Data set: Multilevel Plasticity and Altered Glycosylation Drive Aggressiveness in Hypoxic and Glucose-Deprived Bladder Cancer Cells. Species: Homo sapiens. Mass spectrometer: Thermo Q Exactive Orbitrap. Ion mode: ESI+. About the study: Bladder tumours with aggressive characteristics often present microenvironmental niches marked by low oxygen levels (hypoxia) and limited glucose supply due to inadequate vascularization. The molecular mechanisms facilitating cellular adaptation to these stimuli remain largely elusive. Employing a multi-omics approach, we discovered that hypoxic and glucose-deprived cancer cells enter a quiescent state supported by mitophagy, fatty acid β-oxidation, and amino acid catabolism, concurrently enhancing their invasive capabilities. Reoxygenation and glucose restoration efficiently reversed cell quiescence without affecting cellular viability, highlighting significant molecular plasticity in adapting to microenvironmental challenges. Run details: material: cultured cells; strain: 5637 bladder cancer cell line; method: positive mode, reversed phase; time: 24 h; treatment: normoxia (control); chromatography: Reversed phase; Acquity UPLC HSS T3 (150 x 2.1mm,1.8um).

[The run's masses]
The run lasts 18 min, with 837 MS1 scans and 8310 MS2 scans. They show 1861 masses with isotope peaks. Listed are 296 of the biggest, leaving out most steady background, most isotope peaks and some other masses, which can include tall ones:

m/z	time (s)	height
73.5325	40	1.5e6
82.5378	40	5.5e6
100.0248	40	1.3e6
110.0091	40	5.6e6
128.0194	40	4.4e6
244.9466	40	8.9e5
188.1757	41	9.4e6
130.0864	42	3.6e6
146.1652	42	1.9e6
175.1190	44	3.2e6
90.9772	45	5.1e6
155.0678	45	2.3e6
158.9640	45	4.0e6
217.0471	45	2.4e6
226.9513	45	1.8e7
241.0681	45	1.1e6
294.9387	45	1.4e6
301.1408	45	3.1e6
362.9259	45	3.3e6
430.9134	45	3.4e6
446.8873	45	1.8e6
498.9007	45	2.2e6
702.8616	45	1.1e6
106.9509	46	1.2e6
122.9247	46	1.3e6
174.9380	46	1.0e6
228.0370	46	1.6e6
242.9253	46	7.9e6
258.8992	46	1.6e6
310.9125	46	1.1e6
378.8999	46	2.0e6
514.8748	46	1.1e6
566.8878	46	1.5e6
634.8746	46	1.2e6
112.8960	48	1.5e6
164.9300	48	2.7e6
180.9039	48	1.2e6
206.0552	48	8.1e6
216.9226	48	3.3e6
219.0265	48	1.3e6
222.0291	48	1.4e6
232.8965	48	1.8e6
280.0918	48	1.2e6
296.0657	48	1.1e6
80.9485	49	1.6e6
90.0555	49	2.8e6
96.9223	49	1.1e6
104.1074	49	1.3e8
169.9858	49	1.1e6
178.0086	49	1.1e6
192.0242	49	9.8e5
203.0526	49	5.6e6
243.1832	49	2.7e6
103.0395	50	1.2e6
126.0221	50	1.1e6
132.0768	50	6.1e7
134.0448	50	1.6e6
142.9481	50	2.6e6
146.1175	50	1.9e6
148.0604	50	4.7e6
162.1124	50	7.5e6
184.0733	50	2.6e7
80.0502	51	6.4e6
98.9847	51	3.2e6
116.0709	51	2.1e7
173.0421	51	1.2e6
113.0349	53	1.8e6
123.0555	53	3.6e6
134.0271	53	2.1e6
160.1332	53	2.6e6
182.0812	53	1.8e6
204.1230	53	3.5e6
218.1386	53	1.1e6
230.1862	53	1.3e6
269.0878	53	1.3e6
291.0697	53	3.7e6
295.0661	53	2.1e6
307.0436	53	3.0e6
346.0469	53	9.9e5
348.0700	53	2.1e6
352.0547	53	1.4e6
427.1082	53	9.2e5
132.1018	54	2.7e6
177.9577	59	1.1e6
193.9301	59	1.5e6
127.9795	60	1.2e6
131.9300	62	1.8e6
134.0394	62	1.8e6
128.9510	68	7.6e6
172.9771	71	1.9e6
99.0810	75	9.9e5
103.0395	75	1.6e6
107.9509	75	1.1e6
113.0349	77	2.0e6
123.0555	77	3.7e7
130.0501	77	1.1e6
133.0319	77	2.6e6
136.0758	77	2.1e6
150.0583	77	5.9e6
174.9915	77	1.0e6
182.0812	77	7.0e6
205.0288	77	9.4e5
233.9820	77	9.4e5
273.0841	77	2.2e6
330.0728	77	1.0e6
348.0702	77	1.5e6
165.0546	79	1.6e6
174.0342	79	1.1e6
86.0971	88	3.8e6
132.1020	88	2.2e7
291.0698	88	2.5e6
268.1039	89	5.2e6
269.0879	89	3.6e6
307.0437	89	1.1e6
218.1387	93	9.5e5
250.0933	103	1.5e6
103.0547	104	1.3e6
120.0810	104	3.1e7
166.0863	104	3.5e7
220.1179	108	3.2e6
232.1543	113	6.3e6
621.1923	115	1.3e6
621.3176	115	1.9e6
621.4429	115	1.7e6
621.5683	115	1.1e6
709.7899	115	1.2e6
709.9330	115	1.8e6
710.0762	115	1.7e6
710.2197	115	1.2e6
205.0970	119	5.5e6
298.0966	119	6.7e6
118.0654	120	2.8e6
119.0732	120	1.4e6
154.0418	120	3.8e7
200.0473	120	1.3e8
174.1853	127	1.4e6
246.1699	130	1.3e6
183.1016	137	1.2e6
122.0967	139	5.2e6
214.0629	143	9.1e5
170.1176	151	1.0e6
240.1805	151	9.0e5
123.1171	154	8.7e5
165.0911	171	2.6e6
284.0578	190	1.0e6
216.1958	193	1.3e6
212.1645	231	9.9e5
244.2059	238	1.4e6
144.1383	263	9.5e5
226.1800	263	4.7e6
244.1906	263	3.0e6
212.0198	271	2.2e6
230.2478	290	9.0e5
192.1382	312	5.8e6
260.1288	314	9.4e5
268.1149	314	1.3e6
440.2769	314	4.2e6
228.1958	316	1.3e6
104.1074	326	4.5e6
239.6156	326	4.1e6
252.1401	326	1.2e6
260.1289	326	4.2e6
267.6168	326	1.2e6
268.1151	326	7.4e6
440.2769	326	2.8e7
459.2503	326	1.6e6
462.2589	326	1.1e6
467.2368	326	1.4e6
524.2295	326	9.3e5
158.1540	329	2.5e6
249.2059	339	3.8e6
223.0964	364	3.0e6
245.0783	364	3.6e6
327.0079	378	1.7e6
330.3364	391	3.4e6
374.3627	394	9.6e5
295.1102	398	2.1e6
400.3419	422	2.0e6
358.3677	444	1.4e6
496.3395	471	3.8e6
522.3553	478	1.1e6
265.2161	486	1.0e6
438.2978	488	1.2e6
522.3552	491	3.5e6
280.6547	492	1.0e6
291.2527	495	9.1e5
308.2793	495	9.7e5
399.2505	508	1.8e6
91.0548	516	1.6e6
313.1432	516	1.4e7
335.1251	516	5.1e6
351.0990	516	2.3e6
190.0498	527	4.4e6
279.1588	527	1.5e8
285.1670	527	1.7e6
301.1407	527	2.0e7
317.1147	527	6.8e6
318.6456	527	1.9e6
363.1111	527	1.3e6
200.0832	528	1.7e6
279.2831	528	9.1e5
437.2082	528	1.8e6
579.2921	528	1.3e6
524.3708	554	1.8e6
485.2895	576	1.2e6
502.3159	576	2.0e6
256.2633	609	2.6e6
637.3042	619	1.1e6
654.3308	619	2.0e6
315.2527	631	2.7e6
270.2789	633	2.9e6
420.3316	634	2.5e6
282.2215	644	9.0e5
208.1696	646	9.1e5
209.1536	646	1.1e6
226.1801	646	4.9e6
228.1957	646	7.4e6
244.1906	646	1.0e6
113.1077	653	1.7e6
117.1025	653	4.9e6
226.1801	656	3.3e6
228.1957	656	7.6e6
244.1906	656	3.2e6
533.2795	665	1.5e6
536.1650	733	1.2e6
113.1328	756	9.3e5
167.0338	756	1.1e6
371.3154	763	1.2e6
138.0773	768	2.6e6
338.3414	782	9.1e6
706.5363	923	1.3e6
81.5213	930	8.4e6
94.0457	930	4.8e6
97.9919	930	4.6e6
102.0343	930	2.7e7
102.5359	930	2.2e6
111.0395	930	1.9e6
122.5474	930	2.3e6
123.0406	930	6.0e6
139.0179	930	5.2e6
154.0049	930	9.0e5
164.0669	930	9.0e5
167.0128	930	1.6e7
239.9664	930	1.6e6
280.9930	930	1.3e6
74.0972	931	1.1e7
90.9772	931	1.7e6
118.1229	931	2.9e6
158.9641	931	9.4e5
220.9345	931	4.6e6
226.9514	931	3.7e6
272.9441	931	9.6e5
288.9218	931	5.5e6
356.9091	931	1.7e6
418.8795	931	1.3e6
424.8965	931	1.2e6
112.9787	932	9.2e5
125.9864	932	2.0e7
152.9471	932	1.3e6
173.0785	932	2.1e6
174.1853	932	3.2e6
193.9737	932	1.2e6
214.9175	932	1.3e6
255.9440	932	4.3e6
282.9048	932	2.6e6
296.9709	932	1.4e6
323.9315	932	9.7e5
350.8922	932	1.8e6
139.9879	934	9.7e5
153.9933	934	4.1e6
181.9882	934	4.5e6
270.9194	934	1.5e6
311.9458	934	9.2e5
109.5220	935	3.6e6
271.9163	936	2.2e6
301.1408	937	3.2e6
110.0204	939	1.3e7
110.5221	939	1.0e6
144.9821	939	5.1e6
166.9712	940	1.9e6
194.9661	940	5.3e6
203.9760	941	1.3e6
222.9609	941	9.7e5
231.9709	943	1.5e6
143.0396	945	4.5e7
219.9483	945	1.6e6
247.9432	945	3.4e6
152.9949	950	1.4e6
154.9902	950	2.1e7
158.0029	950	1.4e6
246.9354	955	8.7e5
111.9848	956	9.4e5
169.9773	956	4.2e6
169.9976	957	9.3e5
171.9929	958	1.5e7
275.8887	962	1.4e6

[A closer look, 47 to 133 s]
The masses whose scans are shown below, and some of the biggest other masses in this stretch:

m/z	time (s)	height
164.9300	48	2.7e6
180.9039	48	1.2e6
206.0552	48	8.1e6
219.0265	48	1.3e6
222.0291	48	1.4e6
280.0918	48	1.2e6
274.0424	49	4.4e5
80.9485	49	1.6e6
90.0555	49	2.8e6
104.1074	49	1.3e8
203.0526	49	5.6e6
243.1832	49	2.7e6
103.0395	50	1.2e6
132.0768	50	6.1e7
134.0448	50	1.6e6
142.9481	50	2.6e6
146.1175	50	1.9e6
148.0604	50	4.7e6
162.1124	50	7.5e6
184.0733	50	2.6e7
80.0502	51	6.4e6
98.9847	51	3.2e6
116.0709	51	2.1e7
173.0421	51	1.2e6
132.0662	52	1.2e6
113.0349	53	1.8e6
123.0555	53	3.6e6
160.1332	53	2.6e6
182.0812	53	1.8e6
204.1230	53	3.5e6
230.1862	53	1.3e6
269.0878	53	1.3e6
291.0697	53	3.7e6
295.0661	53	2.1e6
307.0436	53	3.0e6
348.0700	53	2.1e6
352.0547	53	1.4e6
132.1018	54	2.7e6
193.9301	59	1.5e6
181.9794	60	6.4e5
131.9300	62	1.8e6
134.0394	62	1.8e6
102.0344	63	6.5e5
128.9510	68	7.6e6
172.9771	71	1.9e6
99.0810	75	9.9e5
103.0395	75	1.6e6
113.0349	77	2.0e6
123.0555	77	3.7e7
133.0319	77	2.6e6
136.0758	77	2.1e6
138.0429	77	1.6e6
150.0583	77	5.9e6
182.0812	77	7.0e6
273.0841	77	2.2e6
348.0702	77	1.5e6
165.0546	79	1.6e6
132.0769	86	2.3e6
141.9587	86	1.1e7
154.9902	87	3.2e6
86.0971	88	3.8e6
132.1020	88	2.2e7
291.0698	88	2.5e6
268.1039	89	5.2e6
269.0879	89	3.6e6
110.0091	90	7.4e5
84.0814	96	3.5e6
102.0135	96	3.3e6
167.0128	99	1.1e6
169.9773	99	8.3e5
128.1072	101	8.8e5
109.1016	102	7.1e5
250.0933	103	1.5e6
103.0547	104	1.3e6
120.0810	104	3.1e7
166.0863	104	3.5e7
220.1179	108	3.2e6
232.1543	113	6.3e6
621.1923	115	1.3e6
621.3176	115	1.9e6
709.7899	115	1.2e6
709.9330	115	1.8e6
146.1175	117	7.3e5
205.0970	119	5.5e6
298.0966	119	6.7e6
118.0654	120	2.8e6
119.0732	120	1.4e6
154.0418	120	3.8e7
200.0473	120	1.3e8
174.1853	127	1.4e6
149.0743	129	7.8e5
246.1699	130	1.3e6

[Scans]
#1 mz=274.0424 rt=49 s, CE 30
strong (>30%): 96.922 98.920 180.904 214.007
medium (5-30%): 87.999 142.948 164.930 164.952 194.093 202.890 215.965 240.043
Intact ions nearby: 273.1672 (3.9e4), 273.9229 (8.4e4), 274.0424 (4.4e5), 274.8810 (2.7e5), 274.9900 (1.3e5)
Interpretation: Reads as inorganic or metal-containing ion.

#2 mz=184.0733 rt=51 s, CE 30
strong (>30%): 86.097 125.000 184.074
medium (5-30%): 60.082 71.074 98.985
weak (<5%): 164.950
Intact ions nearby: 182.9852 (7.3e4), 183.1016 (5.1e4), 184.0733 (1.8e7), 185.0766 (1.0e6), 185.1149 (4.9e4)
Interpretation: Composition C7H15KNO2+; not identified further. This ion alone may not settle the call.
Annotated peaks: 60.082 = C3H10N+; 86.097 = C5H12N+; 98.985 = C2H4KO2+; 125.000 = C4H6KO2+; 184.074 = C7H15KNO2+ (precursor)

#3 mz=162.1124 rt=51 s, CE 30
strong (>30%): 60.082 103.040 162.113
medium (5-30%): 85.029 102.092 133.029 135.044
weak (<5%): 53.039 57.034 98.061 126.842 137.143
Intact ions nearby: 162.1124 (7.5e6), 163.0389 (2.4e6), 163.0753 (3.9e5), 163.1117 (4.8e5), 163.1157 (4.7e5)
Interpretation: Composition C7H16NO3+; not identified further.
Annotated peaks: 60.082 = C3H10N+; 85.029 = C4H5O2+; 102.092 = C5H12NO+; 103.040 = C4H7O3+; 162.113 = C7H16NO3+ (precursor)

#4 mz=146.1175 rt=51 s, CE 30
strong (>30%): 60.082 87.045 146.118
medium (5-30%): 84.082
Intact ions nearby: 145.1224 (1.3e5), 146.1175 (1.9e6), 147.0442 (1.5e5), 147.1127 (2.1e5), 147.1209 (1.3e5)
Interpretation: Composition C7H16NO2+; not identified further.
Annotated peaks: 60.082 = C3H10N+; 84.082 = C5H10N+; 87.045 = C4H7O2+; 146.118 = C7H16NO2+ (precursor)

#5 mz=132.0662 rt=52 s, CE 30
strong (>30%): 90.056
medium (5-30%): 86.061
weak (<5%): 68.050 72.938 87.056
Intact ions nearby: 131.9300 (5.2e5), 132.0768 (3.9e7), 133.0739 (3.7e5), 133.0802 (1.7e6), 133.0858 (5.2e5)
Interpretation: Ion C5H10NO3+, likely [M+H]+ of C5H9NO3; structure open.
Structure candidates for C5H9NO3 [M+H]+, most likely first: N-acetylalanine, CC(=O)NC(C)C(=O)O: 28%; something else: 72%
Annotated peaks: 86.061 = C4H8NO+; 90.056 = C3H8NO2+

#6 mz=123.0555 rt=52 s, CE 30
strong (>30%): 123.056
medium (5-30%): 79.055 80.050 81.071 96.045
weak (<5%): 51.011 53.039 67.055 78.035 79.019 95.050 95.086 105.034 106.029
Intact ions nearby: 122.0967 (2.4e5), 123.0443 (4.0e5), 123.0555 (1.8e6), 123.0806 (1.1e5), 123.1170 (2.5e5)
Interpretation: C6H6N2O, seen as [M+H]+; assigned to Nicotinamide, NC(=O)c1cccnc1.
Structure candidates for C6H6N2O [M+H]+, most likely first: Nicotinamide, NC(=O)c1cccnc1: 93%; something else: 7%
Annotated peaks: 53.039 = C4H5+; 67.055 = C5H7+; 78.035 = C5H4N+; 79.019 = C5H3O+; 80.050 = C5H6N+; 96.045 = C5H6NO+; 106.029 = C6H4NO+; 123.056 = C6H7N2O+ (precursor)

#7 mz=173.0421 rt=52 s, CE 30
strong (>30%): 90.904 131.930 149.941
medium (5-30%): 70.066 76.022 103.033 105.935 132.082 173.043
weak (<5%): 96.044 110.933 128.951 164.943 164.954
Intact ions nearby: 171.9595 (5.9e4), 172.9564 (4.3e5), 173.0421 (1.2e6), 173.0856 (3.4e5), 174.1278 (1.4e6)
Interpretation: Not annotated.

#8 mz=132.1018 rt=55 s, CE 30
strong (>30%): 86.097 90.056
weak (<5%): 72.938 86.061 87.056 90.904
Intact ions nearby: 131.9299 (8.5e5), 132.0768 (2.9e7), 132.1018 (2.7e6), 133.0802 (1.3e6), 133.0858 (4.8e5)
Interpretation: Ion C6H14NO2+, likely [M+H]+ of C6H13NO2; structure open.
Structure candidates for C6H13NO2 [M+H]+, most likely first: 2-(propan-2-ylamino)propanoic acid, CC(C)NC(C)C(=O)O: 5%; Leucine, CC(C)CC(N)C(=O)O: 5%; something else: 90%
Annotated peaks: 86.061 = C4H8NO+; 86.097 = C5H12N+; 90.056 = C3H8NO2+

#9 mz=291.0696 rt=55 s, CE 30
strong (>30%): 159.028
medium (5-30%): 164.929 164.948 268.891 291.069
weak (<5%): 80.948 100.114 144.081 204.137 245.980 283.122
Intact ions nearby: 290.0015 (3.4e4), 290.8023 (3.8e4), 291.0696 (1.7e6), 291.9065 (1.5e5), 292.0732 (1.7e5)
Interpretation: [M+Na]+ of C10H12N4O5; best candidate, uncertain: Inosine, O=c1nc[nH]c2c1ncn2C1OC(CO)C(O)C1O. This scan alone may not settle the call.
Structure candidates for C10H12N4O5 [M+Na]+, most likely first: Inosine, O=c1nc[nH]c2c1ncn2C1OC(CO)C(O)C1O: 55%; O=C1N=CN=C2C1C=NN2C1OC(CO)C(O)C1O: 5%; something else: 40%
Annotated peaks: 159.028 = C5H4N4NaO+; 291.069 = C10H12N4NaO5+ (precursor)

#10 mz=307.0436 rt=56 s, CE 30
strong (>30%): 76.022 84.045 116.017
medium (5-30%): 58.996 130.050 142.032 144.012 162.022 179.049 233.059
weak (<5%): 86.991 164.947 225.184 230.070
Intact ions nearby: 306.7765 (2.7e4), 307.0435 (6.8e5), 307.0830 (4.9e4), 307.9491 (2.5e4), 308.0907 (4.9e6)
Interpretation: Appears at about the same time as scan 9, and the two masses fit one molecule, C10H12N4O5, as [M+Na]+ there and [M+K]+ here. Going by this scan only: Fragments with one fitting formula: 130.050 C5H8NO3+, 84.045 C4H6NO+.

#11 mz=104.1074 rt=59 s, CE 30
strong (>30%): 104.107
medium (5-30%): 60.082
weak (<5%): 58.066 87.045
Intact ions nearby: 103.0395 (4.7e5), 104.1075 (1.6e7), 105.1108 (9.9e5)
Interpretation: C5H14NO, seen as [M]+; assigned to Choline, C[N+](C)(C)CCO. Likely class: Organonitrogen compounds.
Structure candidates for C5H14NO [M]+, most likely first: Choline, C[N+](C)(C)CCO: 93%; something else: 7%
Annotated peaks: 58.066 = C3H8N+ dimethyliminium; 60.082 = C3H10N+ protonated trimethylamine; 104.107 = C5H14NO+ (precursor)

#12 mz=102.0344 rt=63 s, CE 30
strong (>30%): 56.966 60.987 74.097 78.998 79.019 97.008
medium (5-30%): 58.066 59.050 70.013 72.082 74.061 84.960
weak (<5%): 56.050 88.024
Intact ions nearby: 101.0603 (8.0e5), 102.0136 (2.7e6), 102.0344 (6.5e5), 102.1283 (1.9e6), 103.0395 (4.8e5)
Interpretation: No confident match or formula. The spectrum may be mixed.

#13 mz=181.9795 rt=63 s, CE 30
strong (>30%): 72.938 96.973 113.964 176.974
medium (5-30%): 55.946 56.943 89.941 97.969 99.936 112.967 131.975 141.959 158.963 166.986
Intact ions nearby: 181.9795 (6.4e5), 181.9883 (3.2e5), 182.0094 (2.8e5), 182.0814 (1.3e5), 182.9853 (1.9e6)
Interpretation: Reads as inorganic or metal-containing ion. The spectrum may be mixed.

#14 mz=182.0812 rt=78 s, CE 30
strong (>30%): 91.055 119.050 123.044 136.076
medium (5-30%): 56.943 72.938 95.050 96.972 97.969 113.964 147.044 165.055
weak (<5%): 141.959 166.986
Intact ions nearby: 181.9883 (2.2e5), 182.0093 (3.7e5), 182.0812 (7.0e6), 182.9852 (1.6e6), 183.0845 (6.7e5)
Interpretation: [M+H]+, C9H11NO3, NC(Cc1ccc(O)cc1)C(=O)O, Tyrosine [level 2] Stereochemistry is not determined.
Annotated peaks: 91.055 = C7H7+; 95.050 = C6H7O+; 119.050 = C8H7O+; 123.044 = C7H7O2+; 136.076 = C8H10NO+; 147.044 = C9H7O2+; 165.055 = C9H9O3+

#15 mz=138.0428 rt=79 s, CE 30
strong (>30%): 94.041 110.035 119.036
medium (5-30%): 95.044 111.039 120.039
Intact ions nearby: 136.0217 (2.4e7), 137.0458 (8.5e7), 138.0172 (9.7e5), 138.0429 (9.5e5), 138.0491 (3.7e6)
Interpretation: Fragments with one fitting formula: 110.035 C4H4N3O+, 94.041 C4H4N3+. The spectrum may be mixed.

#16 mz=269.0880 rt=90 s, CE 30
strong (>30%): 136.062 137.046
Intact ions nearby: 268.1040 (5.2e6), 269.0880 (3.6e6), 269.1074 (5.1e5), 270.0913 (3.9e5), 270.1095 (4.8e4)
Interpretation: C10H12N4O5, seen as [M+H]+; assigned to Inosine, O=c1nc[nH]c2c1ncn2C1OC(CO)C(O)C1O. Likely class: Purine nucleosides.
Structure candidates for C10H12N4O5 [M+H]+, most likely first: Inosine, O=c1nc[nH]c2c1ncn2C1OC(CO)C(O)C1O: 91%; something else: 9%
Annotated peaks: 136.062 = C4H10NO4+; 137.046 = C5H5N4O+ (*n1cnc2c(=O)nc[nH]c21)

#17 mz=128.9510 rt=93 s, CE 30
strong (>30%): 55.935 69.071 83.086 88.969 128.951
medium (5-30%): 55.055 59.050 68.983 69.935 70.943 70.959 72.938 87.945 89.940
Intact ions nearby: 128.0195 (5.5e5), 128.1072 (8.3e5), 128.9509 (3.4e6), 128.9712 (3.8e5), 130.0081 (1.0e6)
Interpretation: Reads as iron adduct ion (FeC2H3NO2+).

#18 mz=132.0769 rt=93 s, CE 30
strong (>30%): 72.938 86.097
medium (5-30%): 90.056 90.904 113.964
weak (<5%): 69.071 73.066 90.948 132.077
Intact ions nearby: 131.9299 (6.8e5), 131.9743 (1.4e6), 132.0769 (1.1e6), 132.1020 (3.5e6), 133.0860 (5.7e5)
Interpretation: Composition C4H10N3O2+; not identified further. Some main peaks are unassigned, so the spectrum may be mixed. The spectrum may be mixed.

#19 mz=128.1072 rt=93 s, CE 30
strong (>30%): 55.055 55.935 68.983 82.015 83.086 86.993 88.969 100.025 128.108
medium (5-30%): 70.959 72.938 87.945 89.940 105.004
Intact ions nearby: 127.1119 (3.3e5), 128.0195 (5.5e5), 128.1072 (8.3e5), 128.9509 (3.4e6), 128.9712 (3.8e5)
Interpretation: Ion formula probably C7H14NO+. This spectrum alone may not be enough to confirm it. Some main peaks are unassigned, so the spectrum may be mixed.

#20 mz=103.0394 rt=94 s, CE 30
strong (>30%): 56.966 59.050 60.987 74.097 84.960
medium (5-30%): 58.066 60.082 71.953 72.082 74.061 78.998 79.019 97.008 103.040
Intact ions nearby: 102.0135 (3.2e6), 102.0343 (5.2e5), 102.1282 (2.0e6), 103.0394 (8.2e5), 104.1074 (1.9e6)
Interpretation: Ion formula probably C4H7O3+. This spectrum alone may not be enough to confirm it.

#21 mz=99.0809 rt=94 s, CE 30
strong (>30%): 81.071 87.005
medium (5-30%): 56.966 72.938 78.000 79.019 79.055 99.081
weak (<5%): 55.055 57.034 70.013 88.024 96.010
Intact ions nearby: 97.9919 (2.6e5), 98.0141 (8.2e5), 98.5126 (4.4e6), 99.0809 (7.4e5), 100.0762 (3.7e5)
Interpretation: Composition C6H11O+; not identified further. Some main peaks are unassigned, so the spectrum may be mixed. The spectrum may be mixed.

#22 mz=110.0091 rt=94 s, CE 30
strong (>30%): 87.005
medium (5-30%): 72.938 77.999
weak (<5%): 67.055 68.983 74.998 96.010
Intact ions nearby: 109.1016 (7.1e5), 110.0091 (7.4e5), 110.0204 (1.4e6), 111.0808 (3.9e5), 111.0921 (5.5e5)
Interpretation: Reads as magnesium adduct ion (MgC3H4NO2+). The spectrum may be mixed.

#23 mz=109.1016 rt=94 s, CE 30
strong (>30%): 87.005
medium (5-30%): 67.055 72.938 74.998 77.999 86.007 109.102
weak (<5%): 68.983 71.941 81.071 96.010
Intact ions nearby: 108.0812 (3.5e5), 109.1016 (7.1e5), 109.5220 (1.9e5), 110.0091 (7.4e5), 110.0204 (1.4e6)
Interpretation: Ion formula probably C8H13+. This spectrum alone may not be enough to confirm it. Some main peaks are unassigned, so the spectrum may be mixed.

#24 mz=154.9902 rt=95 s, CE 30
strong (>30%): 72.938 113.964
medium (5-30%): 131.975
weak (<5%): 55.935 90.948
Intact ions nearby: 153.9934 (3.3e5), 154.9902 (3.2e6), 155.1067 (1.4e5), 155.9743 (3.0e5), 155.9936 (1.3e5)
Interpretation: Reads as inorganic or metal-containing ion.

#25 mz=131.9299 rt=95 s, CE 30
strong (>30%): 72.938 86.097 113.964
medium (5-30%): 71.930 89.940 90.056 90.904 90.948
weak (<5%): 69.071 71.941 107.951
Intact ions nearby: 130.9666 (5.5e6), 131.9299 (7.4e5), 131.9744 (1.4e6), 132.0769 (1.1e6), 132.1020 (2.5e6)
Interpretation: Unassigned. The spectrum may be mixed.

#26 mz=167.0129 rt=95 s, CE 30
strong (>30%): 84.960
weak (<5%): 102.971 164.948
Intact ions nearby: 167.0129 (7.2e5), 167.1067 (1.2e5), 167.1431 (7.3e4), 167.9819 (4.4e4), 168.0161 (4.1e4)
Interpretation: Reads as calcium adduct ion (CaC5H7N2O2+).

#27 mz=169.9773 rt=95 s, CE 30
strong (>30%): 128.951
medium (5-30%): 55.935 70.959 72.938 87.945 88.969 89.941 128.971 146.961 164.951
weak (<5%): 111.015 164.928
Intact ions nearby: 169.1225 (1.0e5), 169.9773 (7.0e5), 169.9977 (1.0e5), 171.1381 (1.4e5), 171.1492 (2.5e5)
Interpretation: Reads as inorganic or metal-containing ion.

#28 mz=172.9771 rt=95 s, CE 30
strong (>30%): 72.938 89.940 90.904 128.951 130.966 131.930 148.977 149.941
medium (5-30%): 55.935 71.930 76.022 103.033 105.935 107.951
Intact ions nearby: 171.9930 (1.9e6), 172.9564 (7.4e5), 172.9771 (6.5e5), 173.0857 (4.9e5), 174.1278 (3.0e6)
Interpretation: Reads as inorganic or metal-containing ion. The spectrum may be mixed.

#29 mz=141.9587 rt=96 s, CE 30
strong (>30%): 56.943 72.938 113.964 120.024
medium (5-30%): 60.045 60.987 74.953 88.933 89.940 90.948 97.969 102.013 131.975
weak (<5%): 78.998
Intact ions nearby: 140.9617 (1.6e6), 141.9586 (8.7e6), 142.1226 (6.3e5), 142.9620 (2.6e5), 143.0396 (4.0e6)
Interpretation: Reads as inorganic or metal-containing ion.

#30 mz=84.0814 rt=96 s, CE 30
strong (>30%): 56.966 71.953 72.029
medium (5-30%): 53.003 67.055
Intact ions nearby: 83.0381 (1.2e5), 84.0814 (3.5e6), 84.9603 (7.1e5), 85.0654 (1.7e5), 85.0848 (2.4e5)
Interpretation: Losses from the precursor: NH3 to 67.055. Fragments with one fitting formula: 67.055 C5H7+.

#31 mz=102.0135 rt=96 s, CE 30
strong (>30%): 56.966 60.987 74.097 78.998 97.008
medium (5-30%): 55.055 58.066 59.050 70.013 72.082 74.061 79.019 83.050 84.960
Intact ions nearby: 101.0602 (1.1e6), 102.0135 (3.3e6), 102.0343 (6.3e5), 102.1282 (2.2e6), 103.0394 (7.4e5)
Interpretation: Unknown. The spectrum may be mixed.

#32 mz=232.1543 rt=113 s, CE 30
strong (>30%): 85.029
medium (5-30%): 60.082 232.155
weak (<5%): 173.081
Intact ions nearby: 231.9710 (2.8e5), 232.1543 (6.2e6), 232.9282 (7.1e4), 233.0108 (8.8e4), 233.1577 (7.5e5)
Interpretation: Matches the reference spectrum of CAR 4:0: C11H22NO4, ion [M]+.
Annotated peaks: 60.082 = C3H10N+; 85.029 = C4H5O2+; 173.081 = C8H13O4+; 232.155 = C11H22NO4+ (precursor)

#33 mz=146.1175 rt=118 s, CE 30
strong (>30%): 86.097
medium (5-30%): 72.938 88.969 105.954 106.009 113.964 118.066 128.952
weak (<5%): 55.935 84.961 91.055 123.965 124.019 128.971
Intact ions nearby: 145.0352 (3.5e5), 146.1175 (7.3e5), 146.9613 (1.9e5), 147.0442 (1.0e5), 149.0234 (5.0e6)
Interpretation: Composition C7H16NO2+; not identified further. Likely class: Carboxylic acids and derivatives.
Annotated peaks: 86.097 = C5H12N+

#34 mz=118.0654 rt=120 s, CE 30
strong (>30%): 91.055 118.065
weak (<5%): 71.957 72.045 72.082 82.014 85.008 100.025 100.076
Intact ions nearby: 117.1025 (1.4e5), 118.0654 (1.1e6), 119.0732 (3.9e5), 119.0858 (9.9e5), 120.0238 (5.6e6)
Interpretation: Composition C8H8N+; not identified further. May be an in-source fragment.
Annotated peaks: 91.055 = C7H7+; 118.065 = C8H8N+ (precursor)

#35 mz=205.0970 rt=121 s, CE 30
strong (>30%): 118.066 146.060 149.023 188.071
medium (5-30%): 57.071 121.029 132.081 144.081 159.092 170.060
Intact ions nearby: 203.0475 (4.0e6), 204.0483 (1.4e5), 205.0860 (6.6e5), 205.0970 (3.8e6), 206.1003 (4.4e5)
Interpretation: [M+H]+, C11H12N2O2, NC(Cc1c[nH]c2ccccc12)C(=O)O, Tryptophan [level 2] Regioisomers cannot be ruled out by MS2.
Annotated peaks: 57.071 = C4H9+; 118.066 = C8H8N+ (*c1c[nH]c2ccccc12); 121.029 = C7H5O2+; 132.081 = C9H10N+ (*Cc1c[nH]c2ccccc12); 144.081 = C10H10N+; 146.060 = C9H8NO+; 159.092 = C10H11N2+ tryptophan immonium; 170.060 = C11H8NO+; 188.071 = C11H10NO2+

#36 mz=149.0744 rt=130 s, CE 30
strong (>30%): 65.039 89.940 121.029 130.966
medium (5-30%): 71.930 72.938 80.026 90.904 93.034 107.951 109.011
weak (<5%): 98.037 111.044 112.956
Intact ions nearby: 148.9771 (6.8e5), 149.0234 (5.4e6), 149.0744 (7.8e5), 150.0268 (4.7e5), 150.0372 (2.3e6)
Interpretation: Ion formula probably C5H13N2OS+. This spectrum alone may not be enough to confirm it. The spectrum may be mixed.

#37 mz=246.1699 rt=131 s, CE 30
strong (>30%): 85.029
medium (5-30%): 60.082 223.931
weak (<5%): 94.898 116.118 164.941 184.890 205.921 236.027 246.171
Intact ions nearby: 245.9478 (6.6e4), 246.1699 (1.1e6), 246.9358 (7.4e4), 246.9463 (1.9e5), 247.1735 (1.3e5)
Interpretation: Composition C12H24NO4+; not identified further.
Annotated peaks: 60.082 = C3H10N+; 85.029 = C4H5O2+; 246.171 = C12H24NO4+ (precursor)

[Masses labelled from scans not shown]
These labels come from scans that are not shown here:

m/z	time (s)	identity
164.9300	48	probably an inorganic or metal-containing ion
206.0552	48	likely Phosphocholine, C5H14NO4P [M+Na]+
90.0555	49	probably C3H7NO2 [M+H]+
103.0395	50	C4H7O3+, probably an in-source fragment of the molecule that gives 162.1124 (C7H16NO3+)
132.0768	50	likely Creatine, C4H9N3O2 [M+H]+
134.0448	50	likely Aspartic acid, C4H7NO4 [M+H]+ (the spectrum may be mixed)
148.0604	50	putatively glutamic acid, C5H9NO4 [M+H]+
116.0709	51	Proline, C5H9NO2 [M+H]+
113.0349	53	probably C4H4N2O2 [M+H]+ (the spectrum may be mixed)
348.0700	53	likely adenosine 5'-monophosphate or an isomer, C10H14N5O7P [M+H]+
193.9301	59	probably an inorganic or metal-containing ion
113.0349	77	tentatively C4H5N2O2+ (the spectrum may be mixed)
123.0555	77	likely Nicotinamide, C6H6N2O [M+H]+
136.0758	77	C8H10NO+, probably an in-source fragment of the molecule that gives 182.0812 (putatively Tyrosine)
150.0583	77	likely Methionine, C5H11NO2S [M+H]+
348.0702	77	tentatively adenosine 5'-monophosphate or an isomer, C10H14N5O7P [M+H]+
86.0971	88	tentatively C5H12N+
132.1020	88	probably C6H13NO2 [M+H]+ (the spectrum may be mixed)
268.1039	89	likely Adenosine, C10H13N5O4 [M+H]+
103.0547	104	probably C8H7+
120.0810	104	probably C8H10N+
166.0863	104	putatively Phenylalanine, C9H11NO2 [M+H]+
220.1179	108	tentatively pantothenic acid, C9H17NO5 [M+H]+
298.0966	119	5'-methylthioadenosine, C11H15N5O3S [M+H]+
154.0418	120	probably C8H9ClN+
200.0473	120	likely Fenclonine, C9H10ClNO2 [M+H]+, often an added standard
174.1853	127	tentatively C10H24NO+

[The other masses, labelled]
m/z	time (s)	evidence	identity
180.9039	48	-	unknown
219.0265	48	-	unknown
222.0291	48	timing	probably [M+K]+ of the molecule that gives 206.0552 (likely Phosphocholine)
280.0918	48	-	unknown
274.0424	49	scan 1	probably an inorganic or metal-containing ion
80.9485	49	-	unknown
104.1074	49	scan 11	Choline, C5H14NO [M]+
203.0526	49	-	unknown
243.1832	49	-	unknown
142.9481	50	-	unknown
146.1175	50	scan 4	C7H16NO2+
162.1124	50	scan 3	C7H16NO3+
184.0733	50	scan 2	probably C7H15KNO2+
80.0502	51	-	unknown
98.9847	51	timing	probably an in-source fragment of the molecule that gives 184.0733 (C7H15KNO2+)
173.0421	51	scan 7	unknown
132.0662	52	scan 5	probably C5H9NO3 [M+H]+
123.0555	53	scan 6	Nicotinamide, C6H6N2O [M+H]+
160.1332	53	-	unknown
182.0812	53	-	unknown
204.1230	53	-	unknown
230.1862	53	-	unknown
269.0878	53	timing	probably [M+H]+ of the molecule that gives 291.0697 (tentatively Inosine)
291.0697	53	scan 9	tentatively Inosine, C10H12N4O5 [M+Na]+
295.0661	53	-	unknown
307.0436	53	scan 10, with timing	probably [M+K]+ of the molecule that gives 291.0697 (tentatively Inosine)
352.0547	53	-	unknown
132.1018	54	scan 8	probably C6H13NO2 [M+H]+
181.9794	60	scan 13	probably an inorganic or metal-containing ion
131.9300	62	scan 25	unknown
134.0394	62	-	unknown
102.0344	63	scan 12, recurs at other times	unknown (perhaps background, or a peak's tail)
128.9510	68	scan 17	probably an iron adduct ion
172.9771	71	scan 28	probably an inorganic or metal-containing ion
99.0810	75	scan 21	probably C6H11O+ (the spectrum may be mixed)
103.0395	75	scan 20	tentatively C4H7O3+
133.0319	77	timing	probably [M+H-NH3]+ of the molecule that gives 150.0583 (likely Methionine)
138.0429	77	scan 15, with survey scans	probably an isotope peak of 137.0458
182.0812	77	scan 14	putatively Tyrosine, C9H11NO3 [M+H]+
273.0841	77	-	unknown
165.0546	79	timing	probably [M+H-NH3]+ of the molecule that gives 182.0812 (putatively Tyrosine)
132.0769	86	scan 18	probably C4H10N3O2+ (the spectrum may be mixed)
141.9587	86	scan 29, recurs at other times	probably an inorganic or metal-containing ion (perhaps background, or a peak's tail)
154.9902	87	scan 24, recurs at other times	probably an inorganic or metal-containing ion (perhaps background, or a peak's tail)
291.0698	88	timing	probably [M+Na]+ of the molecule that gives 269.0879 (Inosine)
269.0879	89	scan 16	Inosine, C10H12N4O5 [M+H]+
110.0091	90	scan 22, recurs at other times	probably a magnesium adduct ion (perhaps background, or a peak's tail)
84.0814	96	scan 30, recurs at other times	unknown (perhaps background, or a peak's tail)
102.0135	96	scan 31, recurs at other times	unknown (perhaps background, or a peak's tail)
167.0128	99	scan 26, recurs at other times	probably a calcium adduct ion (perhaps background, or a peak's tail)
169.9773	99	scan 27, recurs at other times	probably an inorganic or metal-containing ion (perhaps background, or a peak's tail)
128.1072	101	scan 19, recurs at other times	tentatively C7H14NO+ (the spectrum may be mixed) (perhaps background, or a peak's tail)
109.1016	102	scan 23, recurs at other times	tentatively C8H13+ (the spectrum may be mixed) (perhaps background, or a peak's tail)
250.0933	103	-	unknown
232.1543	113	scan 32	putatively CAR 4:0, C11H22NO4 [M]+
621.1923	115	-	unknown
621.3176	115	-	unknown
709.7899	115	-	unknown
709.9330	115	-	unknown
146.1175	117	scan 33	C7H16NO2+
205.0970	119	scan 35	putatively Tryptophan, C11H12N2O2 [M+H]+
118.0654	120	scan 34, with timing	C8H8N+, probably an in-source fragment of the molecule that gives 205.0970 (putatively Tryptophan)
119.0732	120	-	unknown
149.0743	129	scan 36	tentatively C5H13N2OS+ (the spectrum may be mixed)
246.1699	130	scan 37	C12H24NO4+

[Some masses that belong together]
- At 48 s, 2 masses probably come from one molecule, likely Phosphocholine (C5H14NO4P): 206.0552 [M+Na]+ and 222.0291 [M+K]+.
- At 53 s, 3 masses probably come from one molecule, tentatively Inosine (C10H12N4O5): 291.0697 [M+Na]+, 269.0878 [M+H]+ and 307.0436 [M+K]+.
- At 77 s, 3 masses probably come from one molecule, putatively Tyrosine (C9H11NO3): 182.0812 [M+H]+, 165.0546 [M+H-NH3]+ and 136.0758 fragment.
- At 77 s, 2 masses probably come from one molecule, likely Methionine (C5H11NO2S): 150.0583 [M+H]+ and 133.0319 [M+H-NH3]+.
- At 89 s, 2 masses probably come from one molecule, Inosine (C10H12N4O5): 269.0879 [M+H]+ and 291.0698 [M+Na]+.
- At 119 s, 2 masses probably come from one molecule, putatively Tryptophan (C11H12N2O2): 205.0970 [M+H]+ and 118.0654 fragment.